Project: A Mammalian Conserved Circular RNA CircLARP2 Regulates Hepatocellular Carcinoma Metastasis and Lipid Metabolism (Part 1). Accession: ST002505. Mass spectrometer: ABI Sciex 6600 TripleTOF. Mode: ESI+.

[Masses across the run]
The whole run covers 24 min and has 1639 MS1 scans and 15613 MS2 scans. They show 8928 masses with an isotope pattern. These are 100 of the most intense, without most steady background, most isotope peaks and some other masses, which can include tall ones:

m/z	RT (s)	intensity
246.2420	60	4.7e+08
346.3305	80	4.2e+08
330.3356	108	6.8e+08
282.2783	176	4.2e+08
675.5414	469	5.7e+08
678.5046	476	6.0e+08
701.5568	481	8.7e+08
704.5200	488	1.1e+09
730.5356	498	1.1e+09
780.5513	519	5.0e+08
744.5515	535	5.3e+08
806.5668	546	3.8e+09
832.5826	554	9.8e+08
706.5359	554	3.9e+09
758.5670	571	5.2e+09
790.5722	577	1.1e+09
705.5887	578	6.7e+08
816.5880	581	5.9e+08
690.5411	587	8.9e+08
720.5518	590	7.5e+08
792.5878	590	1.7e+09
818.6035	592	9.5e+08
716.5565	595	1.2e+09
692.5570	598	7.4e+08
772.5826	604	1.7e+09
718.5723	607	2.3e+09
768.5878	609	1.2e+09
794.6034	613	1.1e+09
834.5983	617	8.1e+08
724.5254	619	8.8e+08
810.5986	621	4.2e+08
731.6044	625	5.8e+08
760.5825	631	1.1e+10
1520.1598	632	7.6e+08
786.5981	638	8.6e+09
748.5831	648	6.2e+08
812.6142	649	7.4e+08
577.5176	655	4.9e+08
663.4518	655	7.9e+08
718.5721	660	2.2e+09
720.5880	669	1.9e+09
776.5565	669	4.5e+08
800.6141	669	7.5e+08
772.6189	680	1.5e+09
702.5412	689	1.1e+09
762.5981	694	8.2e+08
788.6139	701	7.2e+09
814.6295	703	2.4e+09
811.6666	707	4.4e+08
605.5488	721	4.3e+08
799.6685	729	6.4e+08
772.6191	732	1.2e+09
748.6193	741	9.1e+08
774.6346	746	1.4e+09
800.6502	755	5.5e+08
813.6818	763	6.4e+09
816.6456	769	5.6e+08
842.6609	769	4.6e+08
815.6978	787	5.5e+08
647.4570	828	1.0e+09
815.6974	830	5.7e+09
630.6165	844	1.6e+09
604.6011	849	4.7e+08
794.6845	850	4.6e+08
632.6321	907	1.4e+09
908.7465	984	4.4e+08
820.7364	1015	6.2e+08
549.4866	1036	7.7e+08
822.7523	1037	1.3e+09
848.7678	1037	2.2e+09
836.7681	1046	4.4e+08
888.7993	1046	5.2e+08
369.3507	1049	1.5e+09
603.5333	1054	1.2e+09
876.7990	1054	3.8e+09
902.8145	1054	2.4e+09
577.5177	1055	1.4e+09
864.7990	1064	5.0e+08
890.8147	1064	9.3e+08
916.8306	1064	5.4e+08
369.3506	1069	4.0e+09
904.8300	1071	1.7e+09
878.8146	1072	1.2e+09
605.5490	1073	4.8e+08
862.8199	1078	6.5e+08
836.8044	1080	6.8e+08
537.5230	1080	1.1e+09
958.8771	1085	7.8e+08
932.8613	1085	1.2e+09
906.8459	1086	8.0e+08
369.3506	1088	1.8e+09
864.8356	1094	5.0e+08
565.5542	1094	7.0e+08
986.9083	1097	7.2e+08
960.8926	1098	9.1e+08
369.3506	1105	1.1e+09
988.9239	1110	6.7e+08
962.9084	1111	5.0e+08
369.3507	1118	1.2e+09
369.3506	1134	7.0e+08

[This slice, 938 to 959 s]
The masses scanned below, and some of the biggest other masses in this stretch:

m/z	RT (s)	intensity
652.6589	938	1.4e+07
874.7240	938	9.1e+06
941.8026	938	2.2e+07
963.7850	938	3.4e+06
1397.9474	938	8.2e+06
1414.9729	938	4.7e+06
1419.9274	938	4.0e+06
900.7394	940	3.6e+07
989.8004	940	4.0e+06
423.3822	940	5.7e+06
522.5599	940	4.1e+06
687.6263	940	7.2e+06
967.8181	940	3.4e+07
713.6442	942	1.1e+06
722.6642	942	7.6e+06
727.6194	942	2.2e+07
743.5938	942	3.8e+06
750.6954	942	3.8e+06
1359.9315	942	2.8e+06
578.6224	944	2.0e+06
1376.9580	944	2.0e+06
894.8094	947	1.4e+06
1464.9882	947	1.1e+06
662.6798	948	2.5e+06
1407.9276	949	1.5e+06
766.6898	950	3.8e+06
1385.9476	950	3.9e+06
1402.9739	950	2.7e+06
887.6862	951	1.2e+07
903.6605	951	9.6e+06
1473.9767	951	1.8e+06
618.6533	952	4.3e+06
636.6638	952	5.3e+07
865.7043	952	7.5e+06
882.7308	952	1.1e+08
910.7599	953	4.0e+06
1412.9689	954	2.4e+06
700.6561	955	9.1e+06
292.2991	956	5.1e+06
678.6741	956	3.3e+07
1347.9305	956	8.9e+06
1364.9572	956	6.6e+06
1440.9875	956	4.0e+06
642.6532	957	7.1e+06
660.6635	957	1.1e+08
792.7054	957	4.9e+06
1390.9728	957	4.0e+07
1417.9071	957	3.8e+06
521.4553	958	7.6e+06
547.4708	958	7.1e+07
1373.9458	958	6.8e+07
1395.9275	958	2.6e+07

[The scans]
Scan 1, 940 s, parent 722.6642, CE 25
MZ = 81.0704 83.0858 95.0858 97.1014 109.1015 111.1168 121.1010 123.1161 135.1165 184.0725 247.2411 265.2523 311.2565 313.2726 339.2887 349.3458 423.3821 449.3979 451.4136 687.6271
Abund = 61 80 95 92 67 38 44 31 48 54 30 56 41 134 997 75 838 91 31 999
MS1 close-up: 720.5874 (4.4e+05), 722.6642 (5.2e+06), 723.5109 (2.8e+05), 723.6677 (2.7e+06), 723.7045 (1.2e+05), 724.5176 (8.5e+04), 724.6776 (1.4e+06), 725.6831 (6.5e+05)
Lipid: DG 18:1_24:1 (C45H84O5, [M+NH4]+).
Peaks:
687.6271 C45H83O4+
449.3979 C29H53O3+
349.3458 C24H45O+
339.2887 C21H39O3+
265.2523 C18H33O+
135.1165 C10H15+
121.1010 C9H13+
109.1015 C8H13+
97.1014 C7H13+
95.0858 C7H11+
83.0858 C6H11+
81.0704 C6H9+

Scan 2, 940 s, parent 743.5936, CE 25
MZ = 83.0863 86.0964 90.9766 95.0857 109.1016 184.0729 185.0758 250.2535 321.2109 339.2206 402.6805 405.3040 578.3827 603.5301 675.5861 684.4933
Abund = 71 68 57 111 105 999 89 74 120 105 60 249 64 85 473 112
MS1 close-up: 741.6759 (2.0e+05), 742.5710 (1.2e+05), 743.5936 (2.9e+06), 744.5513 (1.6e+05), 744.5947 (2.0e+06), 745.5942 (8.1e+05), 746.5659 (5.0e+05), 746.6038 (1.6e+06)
Comes out with scan 1, and the two masses fit one molecule, C45H84O5, as [M+NH4]+ there and [M+K]+ here. Going by this scan only: Low-mass fragments fit 109.1016 C8H13+, 95.0857 C7H11+, 86.0964 C5H12N+. No formula scored well. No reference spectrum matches.

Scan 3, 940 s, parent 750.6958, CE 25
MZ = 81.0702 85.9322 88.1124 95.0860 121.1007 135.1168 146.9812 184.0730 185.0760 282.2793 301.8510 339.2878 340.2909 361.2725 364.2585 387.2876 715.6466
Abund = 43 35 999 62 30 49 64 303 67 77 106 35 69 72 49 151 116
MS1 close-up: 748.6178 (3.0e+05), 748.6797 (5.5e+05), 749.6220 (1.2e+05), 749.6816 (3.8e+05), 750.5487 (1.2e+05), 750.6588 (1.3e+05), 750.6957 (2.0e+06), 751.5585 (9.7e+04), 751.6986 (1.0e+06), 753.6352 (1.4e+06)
Low-mass fragments fit 95.0860 C7H11+, 88.1124 C5H14N+. No formula scored well. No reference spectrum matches.

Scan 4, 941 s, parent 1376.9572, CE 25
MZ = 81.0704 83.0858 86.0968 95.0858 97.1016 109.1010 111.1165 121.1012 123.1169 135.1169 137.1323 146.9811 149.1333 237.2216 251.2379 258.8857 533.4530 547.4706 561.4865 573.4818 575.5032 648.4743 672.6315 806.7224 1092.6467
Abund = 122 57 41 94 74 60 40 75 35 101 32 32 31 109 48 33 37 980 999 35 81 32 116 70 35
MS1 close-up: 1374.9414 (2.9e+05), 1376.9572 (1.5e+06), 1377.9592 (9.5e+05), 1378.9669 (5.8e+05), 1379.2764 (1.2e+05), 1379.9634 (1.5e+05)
Low-mass fragments fit 135.1169 C10H15+, 121.1012 C9H13+, 109.1010 C8H13+, 97.1016 C7H13+, 95.0858 C7H11+, 83.0858 C6H11+, 81.0704 C6H9+. No formula scored well. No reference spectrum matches.

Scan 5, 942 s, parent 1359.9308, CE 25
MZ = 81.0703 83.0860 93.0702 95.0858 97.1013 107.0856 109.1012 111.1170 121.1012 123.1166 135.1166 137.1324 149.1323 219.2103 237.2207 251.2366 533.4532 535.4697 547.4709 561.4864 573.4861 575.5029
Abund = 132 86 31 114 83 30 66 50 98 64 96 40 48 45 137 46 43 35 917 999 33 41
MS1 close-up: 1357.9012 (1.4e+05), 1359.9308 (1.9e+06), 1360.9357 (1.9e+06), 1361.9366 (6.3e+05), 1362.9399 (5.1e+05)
Low-mass fragments fit 135.1166 C10H15+, 123.1166 C9H15+, 121.1012 C9H13+, 111.1170 C8H15+, 109.1012 C8H13+, 97.1013 C7H13+, 95.0858 C7H11+, 83.0860 C6H11+, 81.0703 C6H9+. No formula scored well. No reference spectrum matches.

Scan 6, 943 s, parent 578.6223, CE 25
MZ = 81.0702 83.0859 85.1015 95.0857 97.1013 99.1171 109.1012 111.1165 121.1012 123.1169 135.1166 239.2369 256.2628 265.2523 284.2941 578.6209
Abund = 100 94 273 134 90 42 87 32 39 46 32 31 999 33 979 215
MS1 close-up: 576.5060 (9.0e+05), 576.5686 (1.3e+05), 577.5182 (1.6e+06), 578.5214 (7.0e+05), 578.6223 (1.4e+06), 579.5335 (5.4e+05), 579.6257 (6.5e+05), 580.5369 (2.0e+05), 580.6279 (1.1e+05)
Low-mass fragments fit 109.1012 C8H13+, 97.1013 C7H13+, 95.0857 C7H11+, 85.1015 C6H13+, 83.0859 C6H11+, 81.0702 C6H9+. No formula scored well. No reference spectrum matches.

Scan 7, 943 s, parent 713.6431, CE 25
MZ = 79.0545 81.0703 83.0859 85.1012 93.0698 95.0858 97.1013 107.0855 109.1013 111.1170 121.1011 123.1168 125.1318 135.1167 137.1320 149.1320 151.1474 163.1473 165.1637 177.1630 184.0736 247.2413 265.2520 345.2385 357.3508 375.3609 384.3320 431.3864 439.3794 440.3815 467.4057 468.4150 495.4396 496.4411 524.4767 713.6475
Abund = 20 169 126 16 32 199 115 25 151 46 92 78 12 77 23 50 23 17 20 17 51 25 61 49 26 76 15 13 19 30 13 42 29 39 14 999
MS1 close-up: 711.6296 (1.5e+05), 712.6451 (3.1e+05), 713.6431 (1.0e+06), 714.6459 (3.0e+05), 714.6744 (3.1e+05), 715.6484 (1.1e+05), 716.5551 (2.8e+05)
Ion formula probably C47H85O4+. Confidence 0.68.
Peaks:
713.6475 C47H85O4+ precursor
495.4396 C31H59O4+
439.3794 C27H51O4+
357.3508 C26H45+
265.2520 C18H33O+
247.2413 C18H31+
177.1630 C13H21+
165.1637 C12H21+
163.1473 C12H19+
151.1474 C11H19+
149.1320 C11H17+
137.1320 C10H17+
135.1167 C10H15+
125.1318 C9H17+
123.1168 C9H15+
121.1011 C9H13+
111.1170 C8H15+
109.1013 C8H13+
107.0855 C8H11+
97.1013 C7H13+
95.0858 C7H11+
93.0698 C7H9+
85.1012 C6H13+
83.0859 C6H11+
81.0703 C6H9+
79.0545 C6H7+

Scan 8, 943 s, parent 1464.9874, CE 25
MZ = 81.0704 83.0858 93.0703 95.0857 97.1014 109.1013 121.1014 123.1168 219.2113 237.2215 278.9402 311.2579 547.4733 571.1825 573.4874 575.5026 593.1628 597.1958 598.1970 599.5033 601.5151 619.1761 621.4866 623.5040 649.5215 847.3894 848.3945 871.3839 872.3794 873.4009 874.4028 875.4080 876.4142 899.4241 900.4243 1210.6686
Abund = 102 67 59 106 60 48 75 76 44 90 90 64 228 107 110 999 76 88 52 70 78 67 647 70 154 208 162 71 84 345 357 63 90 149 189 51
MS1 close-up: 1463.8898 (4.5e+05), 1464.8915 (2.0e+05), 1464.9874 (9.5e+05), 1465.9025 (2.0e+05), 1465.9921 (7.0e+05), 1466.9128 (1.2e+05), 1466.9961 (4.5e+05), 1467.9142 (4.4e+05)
Ion formula probably C81H144NO17P2+. Some main peaks are unassigned, so the spectrum may be mixed.

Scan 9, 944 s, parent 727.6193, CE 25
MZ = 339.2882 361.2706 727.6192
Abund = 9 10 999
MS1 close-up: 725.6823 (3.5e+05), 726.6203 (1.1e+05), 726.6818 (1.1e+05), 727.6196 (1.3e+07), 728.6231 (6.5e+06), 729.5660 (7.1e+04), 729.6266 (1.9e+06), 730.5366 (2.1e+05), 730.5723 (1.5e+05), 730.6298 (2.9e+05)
Comes out with scan 1, and together they fit one molecule, C45H84O5, as [M+NH4]+ there and [M+Na]+ here. That would make the ion C45H84NaO5+.
Peaks:
727.6192 C45H84NaO5+ precursor
361.2706 C21H38NaO3+
339.2882 C19H40NaO3+

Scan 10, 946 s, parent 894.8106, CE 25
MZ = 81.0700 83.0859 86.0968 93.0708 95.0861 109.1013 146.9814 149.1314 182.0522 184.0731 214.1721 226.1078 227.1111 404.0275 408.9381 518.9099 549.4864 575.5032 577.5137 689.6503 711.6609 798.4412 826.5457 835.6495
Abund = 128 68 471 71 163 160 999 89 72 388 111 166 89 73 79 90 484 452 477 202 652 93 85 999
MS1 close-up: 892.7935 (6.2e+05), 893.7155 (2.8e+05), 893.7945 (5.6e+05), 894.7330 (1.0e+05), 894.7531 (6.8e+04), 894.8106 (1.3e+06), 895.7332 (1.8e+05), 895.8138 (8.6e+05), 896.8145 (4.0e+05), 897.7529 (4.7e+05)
Low-mass fragments fit 109.1013 C8H13+, 86.0968 C5H12N+, 83.0859 C6H11+, 81.0700 C6H9+. No formula scored well. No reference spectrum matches.

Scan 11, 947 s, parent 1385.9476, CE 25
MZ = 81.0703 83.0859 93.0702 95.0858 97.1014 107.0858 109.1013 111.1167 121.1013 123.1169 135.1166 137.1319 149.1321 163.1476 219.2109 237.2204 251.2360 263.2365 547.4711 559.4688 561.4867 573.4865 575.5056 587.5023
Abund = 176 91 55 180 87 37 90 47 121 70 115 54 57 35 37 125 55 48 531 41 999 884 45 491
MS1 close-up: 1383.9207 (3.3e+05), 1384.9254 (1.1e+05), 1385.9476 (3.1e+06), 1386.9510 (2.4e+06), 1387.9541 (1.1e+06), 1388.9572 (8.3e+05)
Low-mass fragments fit 149.1321 C11H17+, 135.1166 C10H15+, 123.1169 C9H15+, 121.1013 C9H13+, 109.1013 C8H13+, 97.1014 C7H13+, 95.0858 C7H11+, 93.0702 C7H9+, 83.0859 C6H11+, 81.0703 C6H9+. No formula scored well. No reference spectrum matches.

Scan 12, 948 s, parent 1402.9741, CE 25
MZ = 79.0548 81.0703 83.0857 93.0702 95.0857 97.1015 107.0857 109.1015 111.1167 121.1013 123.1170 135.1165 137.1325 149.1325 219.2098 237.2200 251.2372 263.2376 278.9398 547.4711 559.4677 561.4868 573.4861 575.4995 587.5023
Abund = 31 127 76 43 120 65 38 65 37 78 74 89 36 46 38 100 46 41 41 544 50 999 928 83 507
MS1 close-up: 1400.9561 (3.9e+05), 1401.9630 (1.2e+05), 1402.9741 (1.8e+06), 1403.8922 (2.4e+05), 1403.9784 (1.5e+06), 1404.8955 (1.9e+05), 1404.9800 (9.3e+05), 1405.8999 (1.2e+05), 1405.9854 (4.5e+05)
Low-mass fragments fit 135.1165 C10H15+, 123.1170 C9H15+, 121.1013 C9H13+, 109.1015 C8H13+, 97.1015 C7H13+, 95.0857 C7H11+, 83.0857 C6H11+, 81.0703 C6H9+. No formula scored well. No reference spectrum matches.

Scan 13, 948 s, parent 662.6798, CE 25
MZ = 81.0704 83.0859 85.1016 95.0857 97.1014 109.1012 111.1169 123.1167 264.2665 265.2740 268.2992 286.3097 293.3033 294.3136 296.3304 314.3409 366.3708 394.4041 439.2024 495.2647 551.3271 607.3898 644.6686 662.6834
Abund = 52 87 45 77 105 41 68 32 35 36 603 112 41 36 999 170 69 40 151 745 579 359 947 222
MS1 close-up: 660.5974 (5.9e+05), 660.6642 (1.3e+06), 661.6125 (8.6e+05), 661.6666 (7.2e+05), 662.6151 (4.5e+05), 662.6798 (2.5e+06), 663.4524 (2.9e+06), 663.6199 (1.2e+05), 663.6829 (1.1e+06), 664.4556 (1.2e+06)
Low-mass fragments fit 111.1169 C8H15+, 97.1014 C7H13+, 95.0857 C7H11+, 83.0859 C6H11+, 81.0704 C6H9+. No formula scored well. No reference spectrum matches.

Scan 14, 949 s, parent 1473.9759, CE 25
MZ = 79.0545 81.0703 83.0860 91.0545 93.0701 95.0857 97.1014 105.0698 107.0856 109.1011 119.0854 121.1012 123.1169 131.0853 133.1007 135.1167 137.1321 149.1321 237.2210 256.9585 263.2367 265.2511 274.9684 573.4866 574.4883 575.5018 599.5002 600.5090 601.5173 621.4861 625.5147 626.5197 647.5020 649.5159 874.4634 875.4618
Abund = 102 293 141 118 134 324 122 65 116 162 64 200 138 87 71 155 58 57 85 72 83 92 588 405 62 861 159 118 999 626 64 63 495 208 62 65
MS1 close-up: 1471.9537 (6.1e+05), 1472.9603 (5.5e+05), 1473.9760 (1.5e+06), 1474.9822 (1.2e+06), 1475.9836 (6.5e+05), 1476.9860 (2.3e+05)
Low-mass fragments fit 149.1321 C11H17+, 137.1321 C10H17+, 135.1167 C10H15+, 133.1007 C10H13+, 131.0853 C10H11+, 123.1169 C9H15+, 121.1012 C9H13+, 119.0854 C9H11+, 109.1011 C8H13+, 107.0856 C8H11+, 105.0698 C8H9+, 97.1014 C7H13+, 95.0857 C7H11+, 93.0701 C7H9+, 91.0545 C7H7+, 83.0860 C6H11+, 81.0703 C6H9+, 79.0545 C6H7+. No formula scored well. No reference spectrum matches.

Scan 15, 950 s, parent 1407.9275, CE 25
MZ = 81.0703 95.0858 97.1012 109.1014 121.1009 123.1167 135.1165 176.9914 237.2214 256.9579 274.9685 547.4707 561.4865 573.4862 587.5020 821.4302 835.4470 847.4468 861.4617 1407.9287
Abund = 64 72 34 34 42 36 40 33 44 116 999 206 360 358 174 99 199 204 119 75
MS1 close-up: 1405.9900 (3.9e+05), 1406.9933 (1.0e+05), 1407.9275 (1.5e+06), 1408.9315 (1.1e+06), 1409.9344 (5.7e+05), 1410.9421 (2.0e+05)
Low-mass fragments fit 95.0858 C7H11+, 81.0703 C6H9+. No formula scored well. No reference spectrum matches.

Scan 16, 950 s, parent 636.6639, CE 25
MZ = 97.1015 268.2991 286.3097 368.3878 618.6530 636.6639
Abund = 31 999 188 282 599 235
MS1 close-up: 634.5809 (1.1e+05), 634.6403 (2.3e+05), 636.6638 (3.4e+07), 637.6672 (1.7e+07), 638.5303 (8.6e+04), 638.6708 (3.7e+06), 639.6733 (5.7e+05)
Tentatively N-[(2S,3R)-3-hydroxyoctadecan-2-yl]tetracosanamide, CCCCCCCCCCCCCCCCCCCCCCCC(=O)NC(C)C(O)CCCCCCCCCCCCCCC or a related isomer (C42H85NO2, [M+H]+). Confidence 0.53.
Peaks:
636.6639 C42H86NO2+ precursor
368.3878 C24H50NO+
286.3097 C18H40NO+
268.2991 C18H38N+

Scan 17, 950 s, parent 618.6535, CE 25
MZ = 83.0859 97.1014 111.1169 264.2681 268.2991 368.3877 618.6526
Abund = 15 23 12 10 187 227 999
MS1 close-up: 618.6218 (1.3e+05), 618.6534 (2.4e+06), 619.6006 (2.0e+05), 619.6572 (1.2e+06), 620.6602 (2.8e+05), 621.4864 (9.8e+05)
Appears at about the same time as scan 16, and together they fit one molecule, C42H85NO2, as [M+H]+ there and [M+H-H2O]+ here. So this ion is probably C42H84NO+.

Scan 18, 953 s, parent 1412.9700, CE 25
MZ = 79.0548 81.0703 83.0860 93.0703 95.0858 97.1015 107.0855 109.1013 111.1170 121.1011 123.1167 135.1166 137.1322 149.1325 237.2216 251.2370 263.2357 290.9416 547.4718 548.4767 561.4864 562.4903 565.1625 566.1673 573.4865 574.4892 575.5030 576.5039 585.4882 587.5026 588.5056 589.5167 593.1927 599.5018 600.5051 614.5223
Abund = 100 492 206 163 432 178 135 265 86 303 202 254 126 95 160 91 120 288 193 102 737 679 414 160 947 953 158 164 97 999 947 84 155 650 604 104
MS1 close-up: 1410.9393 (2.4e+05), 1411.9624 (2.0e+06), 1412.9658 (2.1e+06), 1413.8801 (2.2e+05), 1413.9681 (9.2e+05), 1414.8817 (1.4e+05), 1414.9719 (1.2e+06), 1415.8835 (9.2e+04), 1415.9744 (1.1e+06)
Low-mass fragments fit 149.1325 C11H17+, 137.1322 C10H17+, 135.1166 C10H15+, 123.1167 C9H15+, 121.1011 C9H13+, 111.1170 C8H15+, 109.1013 C8H13+, 107.0855 C8H11+, 97.1015 C7H13+, 95.0858 C7H11+, 93.0703 C7H9+, 83.0860 C6H11+, 81.0703 C6H9+, 79.0548 C6H7+. No formula scored well. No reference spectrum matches.

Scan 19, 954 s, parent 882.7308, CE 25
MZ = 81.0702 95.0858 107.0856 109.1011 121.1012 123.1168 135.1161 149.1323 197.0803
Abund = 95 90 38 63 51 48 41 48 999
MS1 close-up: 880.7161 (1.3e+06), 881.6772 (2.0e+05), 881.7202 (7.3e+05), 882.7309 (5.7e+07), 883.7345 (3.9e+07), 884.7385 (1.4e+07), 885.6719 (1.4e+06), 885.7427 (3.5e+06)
Likely Ubiquinol, COc1c(O)c(C)c(CC=C(C)CCC=C(C)CCC=C(C)CCC=C(C)CCC=C(C)CCC=C(C)CCC=C(C)CCC=C(C)CCC=C(C)CCC=C(C)C)c(O)c1OC (C59H92O4, [M+NH4]+). Confidence 0.74. Class: Prenol lipids.
Candidates for C59H92O4 [M+NH4]+, with the chance of each:
Ubiquinol, COc1c(O)c(C)c(CC=C(C)CCC=C(C)CCC=C(C)CCC=C(C)CCC=C(C)CCC=C(C)CCC=C(C)CCC=C(C)CCC=C(C)CCC=C(C)C)c(O)c1OC 0.74
none of these 0.26
Peaks:
197.0803 C10H13O4+ (*Cc1c(C)c(O)c(OC)c(OC)c1O)
149.1323 C11H17+
135.1161 C10H15+
123.1168 C9H15+ (*C=C(C)CCC=C(C)C)
121.1012 C9H13+
109.1011 C8H13+
95.0858 C7H11+
81.0702 C6H9+

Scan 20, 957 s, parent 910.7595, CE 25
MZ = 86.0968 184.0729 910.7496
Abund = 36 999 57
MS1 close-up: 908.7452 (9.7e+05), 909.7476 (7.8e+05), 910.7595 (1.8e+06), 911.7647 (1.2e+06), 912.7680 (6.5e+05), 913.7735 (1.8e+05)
Probably PC O-46:3, C54H104NO7P, as [M+H]+. Confidence 0.72.
Peaks:
184.0729 C5H15NO4P+

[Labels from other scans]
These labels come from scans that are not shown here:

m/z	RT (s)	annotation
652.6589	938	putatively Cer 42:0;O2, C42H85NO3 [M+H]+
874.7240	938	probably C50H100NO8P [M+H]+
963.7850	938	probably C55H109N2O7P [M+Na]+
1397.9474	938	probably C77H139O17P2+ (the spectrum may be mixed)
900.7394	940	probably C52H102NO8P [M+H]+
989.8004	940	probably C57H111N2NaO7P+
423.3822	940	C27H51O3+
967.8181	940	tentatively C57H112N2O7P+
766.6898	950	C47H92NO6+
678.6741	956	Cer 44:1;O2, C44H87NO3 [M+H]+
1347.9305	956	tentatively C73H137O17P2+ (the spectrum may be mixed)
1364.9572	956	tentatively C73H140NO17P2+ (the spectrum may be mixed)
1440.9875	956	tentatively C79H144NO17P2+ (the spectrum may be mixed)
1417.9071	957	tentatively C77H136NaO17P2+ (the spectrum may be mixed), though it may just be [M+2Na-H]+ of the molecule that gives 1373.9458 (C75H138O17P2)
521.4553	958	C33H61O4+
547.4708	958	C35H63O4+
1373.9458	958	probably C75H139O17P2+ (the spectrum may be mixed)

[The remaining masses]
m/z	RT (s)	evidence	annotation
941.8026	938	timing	probably [M+H]+ of the molecule that gives 963.7850 (C55H109N2O7P)
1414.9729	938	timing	probably [M+NH4]+ of the molecule that gives 1397.9474 (C77H138O17P2)
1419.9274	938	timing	probably [M+Na]+ of the molecule that gives 1397.9474 (C77H138O17P2)
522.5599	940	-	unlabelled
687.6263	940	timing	probably [M+H-H2O]+ of the molecule that gives 722.6642 (DG 18:1_24:1)
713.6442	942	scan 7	tentatively C47H85O4+
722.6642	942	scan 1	DG 18:1_24:1, C45H84O5 [M+NH4]+
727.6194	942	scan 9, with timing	probably [M+Na]+ of the molecule that gives 722.6642 (DG 18:1_24:1)
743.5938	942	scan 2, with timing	probably [M+K]+ of the molecule that gives 722.6642 (DG 18:1_24:1)
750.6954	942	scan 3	unlabelled
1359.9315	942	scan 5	unlabelled
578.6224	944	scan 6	unlabelled
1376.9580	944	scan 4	unlabelled
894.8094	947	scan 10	unlabelled
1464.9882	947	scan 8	tentatively C81H144NO17P2+ (the spectrum may be mixed)
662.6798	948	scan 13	unlabelled
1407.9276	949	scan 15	unlabelled
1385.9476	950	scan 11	unlabelled
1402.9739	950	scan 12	unlabelled
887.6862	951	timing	probably [M+Na]+ of the molecule that gives 882.7308 (likely Ubiquinol)
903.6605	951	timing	probably [M+K]+ of the molecule that gives 882.7308 (likely Ubiquinol)
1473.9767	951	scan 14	unlabelled
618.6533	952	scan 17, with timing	probably [M+H-H2O]+ of the molecule that gives 636.6638 (C42H85NO2)
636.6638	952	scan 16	tentatively N-[(2S,3R)-3-hydroxyoctadecan-2-yl]tetracosanamide or an isomer, C42H85NO2 [M+H]+
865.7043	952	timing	probably [M+H]+ of the molecule that gives 882.7308 (likely Ubiquinol)
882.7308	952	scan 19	likely Ubiquinol, C59H92O4 [M+NH4]+
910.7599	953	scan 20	likely PC O-46:3, C54H104NO7P [M+H]+
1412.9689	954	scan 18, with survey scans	probably an isotope peak of 1411.9648
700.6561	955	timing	probably [M+Na]+ of the molecule that gives 678.6741 (Cer 44:1;O2)
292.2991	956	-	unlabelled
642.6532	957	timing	probably [M+H-2H2O]+ of the molecule that gives 678.6741 (Cer 44:1;O2)
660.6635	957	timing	probably [M+H-H2O]+ of the molecule that gives 678.6741 (Cer 44:1;O2)
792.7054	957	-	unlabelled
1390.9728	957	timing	probably [M+NH4]+ of the molecule that gives 1373.9458 (C75H138O17P2)
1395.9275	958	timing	probably [M+Na]+ of the molecule that gives 1373.9458 (C75H138O17P2)

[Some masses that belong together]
- At 938 s, 2 masses probably come from one molecule, C55H109N2O7P: 963.7850 [M+Na]+ and 941.8026 [M+H]+.
- At 938 s, 3 masses probably come from one molecule, C77H138O17P2: 1397.9474 [M+H]+, 1419.9274 [M+Na]+ and 1414.9729 [M+NH4]+.
- At 942 s, 4 masses probably come from one molecule, DG 18:1_24:1 (C45H84O5): 722.6642 [M+NH4]+, 727.6194 [M+Na]+, 743.5938 [M+K]+ and 687.6263 [M+H-H2O]+.
- At 952 s, 4 masses probably come from one molecule, likely Ubiquinol (C59H92O4): 882.7308 [M+NH4]+, 865.7043 [M+H]+, 887.6862 [M+Na]+ and 903.6605 [M+K]+.
- At 952 s, 2 masses probably come from one molecule, tentatively N-[(2S,3R)-3-hydroxyoctadecan-2-yl]tetracosanamide or an isomer (C42H85NO2): 636.6638 [M+H]+ and 618.6533 [M+H-H2O]+.
- At 956 s, 4 masses probably come from one molecule, Cer 44:1;O2 (C44H87NO3): 678.6741 [M+H]+, 700.6561 [M+Na]+, 660.6635 [M+H-H2O]+ and 642.6532 [M+H-2H2O]+.
- At 958 s, 3 masses probably come from one molecule, C75H138O17P2: 1373.9458 [M+H]+, 1395.9275 [M+Na]+ and 1390.9728 [M+NH4]+.